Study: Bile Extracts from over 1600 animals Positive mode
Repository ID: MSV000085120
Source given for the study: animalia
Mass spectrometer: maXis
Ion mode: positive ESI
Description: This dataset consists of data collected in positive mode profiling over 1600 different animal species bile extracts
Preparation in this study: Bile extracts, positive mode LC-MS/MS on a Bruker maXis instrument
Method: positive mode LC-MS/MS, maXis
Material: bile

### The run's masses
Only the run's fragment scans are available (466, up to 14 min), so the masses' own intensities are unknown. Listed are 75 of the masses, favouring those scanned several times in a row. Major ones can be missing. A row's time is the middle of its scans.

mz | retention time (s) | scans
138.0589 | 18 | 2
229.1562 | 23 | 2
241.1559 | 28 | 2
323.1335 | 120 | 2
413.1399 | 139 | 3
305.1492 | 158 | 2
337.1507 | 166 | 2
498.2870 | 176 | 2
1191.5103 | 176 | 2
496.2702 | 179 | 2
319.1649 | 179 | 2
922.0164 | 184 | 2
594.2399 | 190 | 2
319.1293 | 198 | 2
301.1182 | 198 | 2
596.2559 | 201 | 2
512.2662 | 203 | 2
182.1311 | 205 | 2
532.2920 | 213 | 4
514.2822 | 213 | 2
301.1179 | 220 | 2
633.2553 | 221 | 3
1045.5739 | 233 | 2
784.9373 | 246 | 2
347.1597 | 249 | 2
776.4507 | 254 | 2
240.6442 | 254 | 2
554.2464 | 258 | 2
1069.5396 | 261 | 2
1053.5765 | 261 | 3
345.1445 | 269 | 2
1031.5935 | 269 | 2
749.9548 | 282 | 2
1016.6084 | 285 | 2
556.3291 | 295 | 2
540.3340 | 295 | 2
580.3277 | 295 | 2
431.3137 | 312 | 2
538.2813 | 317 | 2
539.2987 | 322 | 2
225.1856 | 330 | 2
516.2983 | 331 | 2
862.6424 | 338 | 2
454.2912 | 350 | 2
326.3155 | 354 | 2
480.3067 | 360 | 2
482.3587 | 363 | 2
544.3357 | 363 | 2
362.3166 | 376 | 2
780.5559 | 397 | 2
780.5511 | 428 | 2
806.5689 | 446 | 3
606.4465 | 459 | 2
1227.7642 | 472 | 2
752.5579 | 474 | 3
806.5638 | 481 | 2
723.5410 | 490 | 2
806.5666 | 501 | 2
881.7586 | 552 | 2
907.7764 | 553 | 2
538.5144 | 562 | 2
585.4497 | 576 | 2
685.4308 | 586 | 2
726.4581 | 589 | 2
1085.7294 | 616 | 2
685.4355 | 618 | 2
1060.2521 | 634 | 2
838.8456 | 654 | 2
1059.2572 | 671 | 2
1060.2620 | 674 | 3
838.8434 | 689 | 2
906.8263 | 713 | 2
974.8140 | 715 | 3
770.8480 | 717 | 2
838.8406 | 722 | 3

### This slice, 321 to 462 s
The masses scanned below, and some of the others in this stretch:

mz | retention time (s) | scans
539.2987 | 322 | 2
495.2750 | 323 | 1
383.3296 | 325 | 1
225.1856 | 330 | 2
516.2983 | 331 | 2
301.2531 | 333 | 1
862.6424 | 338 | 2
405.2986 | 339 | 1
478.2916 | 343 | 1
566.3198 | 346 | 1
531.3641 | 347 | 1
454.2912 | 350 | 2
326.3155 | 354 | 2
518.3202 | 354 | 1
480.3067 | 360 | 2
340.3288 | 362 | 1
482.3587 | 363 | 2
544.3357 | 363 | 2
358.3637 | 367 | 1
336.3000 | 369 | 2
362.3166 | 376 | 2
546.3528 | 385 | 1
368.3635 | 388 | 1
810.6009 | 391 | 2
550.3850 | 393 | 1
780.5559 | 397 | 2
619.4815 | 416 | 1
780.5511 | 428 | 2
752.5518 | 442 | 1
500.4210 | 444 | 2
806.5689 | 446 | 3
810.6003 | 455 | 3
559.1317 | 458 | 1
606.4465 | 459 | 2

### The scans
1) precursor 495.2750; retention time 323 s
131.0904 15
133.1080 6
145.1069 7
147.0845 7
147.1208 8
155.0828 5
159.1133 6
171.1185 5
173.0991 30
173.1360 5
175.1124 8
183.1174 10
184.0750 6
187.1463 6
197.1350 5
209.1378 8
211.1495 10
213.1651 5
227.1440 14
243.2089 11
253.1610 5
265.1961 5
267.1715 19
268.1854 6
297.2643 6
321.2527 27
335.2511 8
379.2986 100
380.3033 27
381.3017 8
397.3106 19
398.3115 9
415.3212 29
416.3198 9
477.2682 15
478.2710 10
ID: The ion is C27H43O6S+. (p = 0.96).
Fragment ions:
477.2682 C27H41O5S+ (H2O lost)
415.3212 C27H43O3+ (SO3 lost)
397.3106 C27H41O2+ (H2O4S lost)
379.2986 C24H43OS+ (C3O5 lost)
267.1715 C19H23O+
243.2089 C18H27+
209.1378 C9H21O5+
197.1350 C12H21S+
187.1463 C14H19+
183.1174 C14H15+
175.1124 C12H15O+
173.1360 C10H21S+
173.0991 C9H17OS+
171.1185 C10H19S+
147.1208 C8H19S+
147.0845 C7H15OS+
131.0904 C7H15S+

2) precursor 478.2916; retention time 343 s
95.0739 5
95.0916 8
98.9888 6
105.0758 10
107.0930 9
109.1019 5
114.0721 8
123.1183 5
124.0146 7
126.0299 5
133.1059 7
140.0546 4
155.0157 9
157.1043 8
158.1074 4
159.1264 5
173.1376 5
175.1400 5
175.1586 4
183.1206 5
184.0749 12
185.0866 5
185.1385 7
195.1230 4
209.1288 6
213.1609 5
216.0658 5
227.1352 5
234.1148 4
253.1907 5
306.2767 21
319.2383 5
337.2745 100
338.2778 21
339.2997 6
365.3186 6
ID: The ion is C23H45NO7P+. (p = 0.98). Class: Glycerophospholipids.
Fragment ions:
337.2745 C21H37O3+ (C2H8NO4P lost)
319.2383 C17H36O3P+ (C6H9NO4 lost)
306.2767 C20H36NO+ (C3H9O6P lost)
253.1907 C12H30O3P+
216.0658 C12H10NO3+
209.1288 C9H22O3P+
126.0299 C2H9NO3P+
124.0146 C2H7NO3P+
123.1183 C9H15+
109.1019 C8H13+

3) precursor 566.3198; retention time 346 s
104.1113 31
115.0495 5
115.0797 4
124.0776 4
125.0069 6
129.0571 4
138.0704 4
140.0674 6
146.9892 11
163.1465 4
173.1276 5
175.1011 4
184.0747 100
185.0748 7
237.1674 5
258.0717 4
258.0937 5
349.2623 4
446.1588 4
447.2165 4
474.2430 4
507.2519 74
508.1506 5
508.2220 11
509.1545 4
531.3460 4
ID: The ion is C28H50NNaO7P+. (p = 1.00). Class: Glycerophospholipids.
Fragment ions:
507.2519 C25H41NaO7P+ (C3H9N lost)
140.0674 C5H11NNaO2+

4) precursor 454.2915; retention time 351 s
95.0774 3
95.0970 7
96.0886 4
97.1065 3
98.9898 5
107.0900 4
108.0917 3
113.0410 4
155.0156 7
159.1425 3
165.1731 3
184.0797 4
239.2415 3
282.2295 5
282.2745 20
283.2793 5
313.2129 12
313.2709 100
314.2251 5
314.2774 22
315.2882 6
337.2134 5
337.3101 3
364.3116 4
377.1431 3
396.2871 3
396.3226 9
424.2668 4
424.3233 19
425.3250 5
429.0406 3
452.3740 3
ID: Lipid: LPE 16:0 (C21H44NO7P, [M+H]+).
Fragment ions:
337.2134 C16H34O5P+ (C5H11NO2 lost)
315.2882 C19H39O3+ (C2H6NO4P lost)
313.2709 C19H37O3+ (C2H8NO4P lost)
313.2129 C14H34O5P+ (C7H11NO2 lost)

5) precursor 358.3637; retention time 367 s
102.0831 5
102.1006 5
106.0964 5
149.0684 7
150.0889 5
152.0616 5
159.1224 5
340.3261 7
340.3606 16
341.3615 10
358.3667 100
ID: The ion is C22H48NO2+. A better scan would help confirm this.

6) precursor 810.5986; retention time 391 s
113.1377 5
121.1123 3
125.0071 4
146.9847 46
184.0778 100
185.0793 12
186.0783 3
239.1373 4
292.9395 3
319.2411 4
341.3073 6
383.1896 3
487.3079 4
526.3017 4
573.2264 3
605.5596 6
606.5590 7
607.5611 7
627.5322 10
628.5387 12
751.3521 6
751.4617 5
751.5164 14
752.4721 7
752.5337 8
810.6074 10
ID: Tentative composition C46H85NO8P+. Much of the strong signal is not assigned to this ion.

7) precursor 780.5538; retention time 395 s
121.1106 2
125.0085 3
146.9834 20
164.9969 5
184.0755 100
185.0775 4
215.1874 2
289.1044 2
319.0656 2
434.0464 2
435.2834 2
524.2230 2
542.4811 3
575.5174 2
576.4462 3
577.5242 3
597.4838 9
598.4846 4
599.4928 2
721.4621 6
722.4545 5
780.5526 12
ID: Tentative composition C42H80NNaO8P+. (p = 0.62). Class: Glycerophospholipids.
Fragment ions:
780.5526 C42H80NNaO8P+ precursor
184.0755 C12H10NO+
146.9834 C4H4O4P+

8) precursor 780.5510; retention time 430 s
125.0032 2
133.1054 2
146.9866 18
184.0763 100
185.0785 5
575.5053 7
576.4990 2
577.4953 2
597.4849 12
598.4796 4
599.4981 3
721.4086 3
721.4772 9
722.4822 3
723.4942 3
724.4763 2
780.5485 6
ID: Tentative composition C42H80NNaO8P+. (p = 0.62). Class: Glycerophospholipids.
Fragment ions:
780.5485 C42H80NNaO8P+ precursor
721.4772 C39H71NaO8P+ (C3H9N lost)
184.0763 C12H10NO+

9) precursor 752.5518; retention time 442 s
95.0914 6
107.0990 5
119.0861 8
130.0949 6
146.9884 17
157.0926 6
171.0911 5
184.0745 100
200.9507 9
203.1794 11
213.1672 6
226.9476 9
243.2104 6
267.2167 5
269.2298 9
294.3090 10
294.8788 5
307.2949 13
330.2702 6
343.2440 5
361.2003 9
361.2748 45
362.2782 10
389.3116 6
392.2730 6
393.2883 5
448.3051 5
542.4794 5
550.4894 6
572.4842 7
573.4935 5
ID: Tentative composition C43H79NO7P+. A better scan would help confirm this. (p = 0.52).
Fragment ions:
550.4894 C31H69NO4P+
361.2748 C23H37O3+
243.2104 C18H27+
203.1794 C15H23+
119.0861 C9H11+

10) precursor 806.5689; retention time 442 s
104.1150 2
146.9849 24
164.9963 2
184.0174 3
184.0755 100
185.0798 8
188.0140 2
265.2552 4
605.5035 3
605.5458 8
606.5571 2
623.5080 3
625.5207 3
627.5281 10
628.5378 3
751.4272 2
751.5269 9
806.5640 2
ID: Likely formula C46H80NO8P ([M+H]+, ion C46H81NO8P+). (p = 0.87). Class: Glycerophospholipids. A better scan would help confirm this.
Fragment ions:
806.5640 C46H81NO8P+ precursor
751.5269 C43H76O8P+ (C3H5N lost)
184.0755 C12H10NO+
146.9849 C4H4O4P+

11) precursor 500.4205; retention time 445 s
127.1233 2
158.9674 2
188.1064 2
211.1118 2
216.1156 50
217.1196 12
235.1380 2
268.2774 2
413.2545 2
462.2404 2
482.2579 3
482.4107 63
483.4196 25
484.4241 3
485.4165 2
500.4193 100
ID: Neutral losses: H2O to 482.4107. Formula candidates: C31H54N3O2+, score 0.61. The first would be C31H53N3O2 as [M+H]+.

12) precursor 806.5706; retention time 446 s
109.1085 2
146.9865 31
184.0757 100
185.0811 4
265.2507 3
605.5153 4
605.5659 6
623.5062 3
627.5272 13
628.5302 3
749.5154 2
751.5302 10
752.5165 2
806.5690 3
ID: Probably PC 38:6, C46H80NO8P, as [M+H]+. (p = 0.77).
Fragment ions:
806.5690 C46H81NO8P+ precursor
751.5302 C43H76O8P+ (C3H5N lost)
184.0757 C12H10NO+

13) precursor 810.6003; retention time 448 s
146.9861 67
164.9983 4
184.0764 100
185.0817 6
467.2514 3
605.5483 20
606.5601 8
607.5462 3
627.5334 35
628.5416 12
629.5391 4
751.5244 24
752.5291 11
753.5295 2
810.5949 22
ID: Probably PC 38:4, C46H84NO8P, as [M+H]+. A better scan would help confirm this. (p = 0.84).
Fragment ions:
810.5949 C46H85NO8P+ precursor
751.5244 C43H76O8P+ (C3H9N lost)
627.5334 C41H71O4+ (C5H14NO4P lost)
605.5483 C39H73O4+
184.0764 C12H10NO+

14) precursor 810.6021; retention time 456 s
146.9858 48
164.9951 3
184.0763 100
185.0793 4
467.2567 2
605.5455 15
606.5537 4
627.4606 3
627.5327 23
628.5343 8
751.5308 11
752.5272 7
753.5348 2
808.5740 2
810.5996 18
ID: Probably PC 38:4, C46H84NO8P, as [M+H]+. A better scan would help confirm this. (p = 0.79).
Fragment ions:
810.5996 C46H85NO8P+ precursor
752.5272 C42H75NO8P+ (C4H10 lost)
751.5308 C43H76O8P+ (C3H9N lost)
627.5327 C41H71O4+ (C5H14NO4P lost)
184.0763 C12H10NO+

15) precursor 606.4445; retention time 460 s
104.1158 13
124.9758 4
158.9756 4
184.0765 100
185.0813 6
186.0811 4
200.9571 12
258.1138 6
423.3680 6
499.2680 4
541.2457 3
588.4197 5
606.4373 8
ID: Likely formula C32H64NO7P ([M+H]+, ion C32H65NO7P+). (p = 0.83). Class: Glycerophospholipids.
Fragment ions:
184.0765 C12H10NO+

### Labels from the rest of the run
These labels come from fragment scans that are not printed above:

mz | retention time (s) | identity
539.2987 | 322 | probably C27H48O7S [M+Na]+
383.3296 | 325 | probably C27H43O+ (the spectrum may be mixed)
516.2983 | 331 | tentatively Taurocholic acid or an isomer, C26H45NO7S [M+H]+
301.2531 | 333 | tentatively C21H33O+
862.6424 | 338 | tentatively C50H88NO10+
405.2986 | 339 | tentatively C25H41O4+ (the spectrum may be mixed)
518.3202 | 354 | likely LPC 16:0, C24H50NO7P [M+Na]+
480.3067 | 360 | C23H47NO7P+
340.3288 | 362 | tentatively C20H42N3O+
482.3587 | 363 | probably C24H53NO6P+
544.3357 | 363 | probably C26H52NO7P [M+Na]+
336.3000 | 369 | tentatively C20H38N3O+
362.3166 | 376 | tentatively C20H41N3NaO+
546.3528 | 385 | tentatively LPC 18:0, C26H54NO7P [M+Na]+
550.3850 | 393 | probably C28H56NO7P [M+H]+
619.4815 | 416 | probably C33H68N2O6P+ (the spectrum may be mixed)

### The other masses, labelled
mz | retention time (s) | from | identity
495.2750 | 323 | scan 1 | C27H43O6S+
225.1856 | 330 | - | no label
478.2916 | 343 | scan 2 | C23H45NO7P+
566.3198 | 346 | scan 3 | C28H50NNaO7P+
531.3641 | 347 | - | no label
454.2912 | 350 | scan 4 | LPE 16:0, C21H44NO7P [M+H]+
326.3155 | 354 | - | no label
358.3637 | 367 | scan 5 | probably C22H48NO2+
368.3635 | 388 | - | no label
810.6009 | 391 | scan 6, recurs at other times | tentatively C46H85NO8P+ (the spectrum may be mixed) (perhaps background, or a peak's tail)
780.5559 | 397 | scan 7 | tentatively C42H80NNaO8P+
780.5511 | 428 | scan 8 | tentatively C42H80NNaO8P+
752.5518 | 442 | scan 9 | tentatively C43H79NO7P+
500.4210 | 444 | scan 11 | no label
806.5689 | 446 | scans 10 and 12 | likely PC 38:6, C46H80NO8P [M+H]+
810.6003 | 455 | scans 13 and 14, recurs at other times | likely PC 38:4, C46H84NO8P [M+H]+ (perhaps background, or a peak's tail)
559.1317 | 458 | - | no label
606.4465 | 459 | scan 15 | probably C32H64NO7P [M+H]+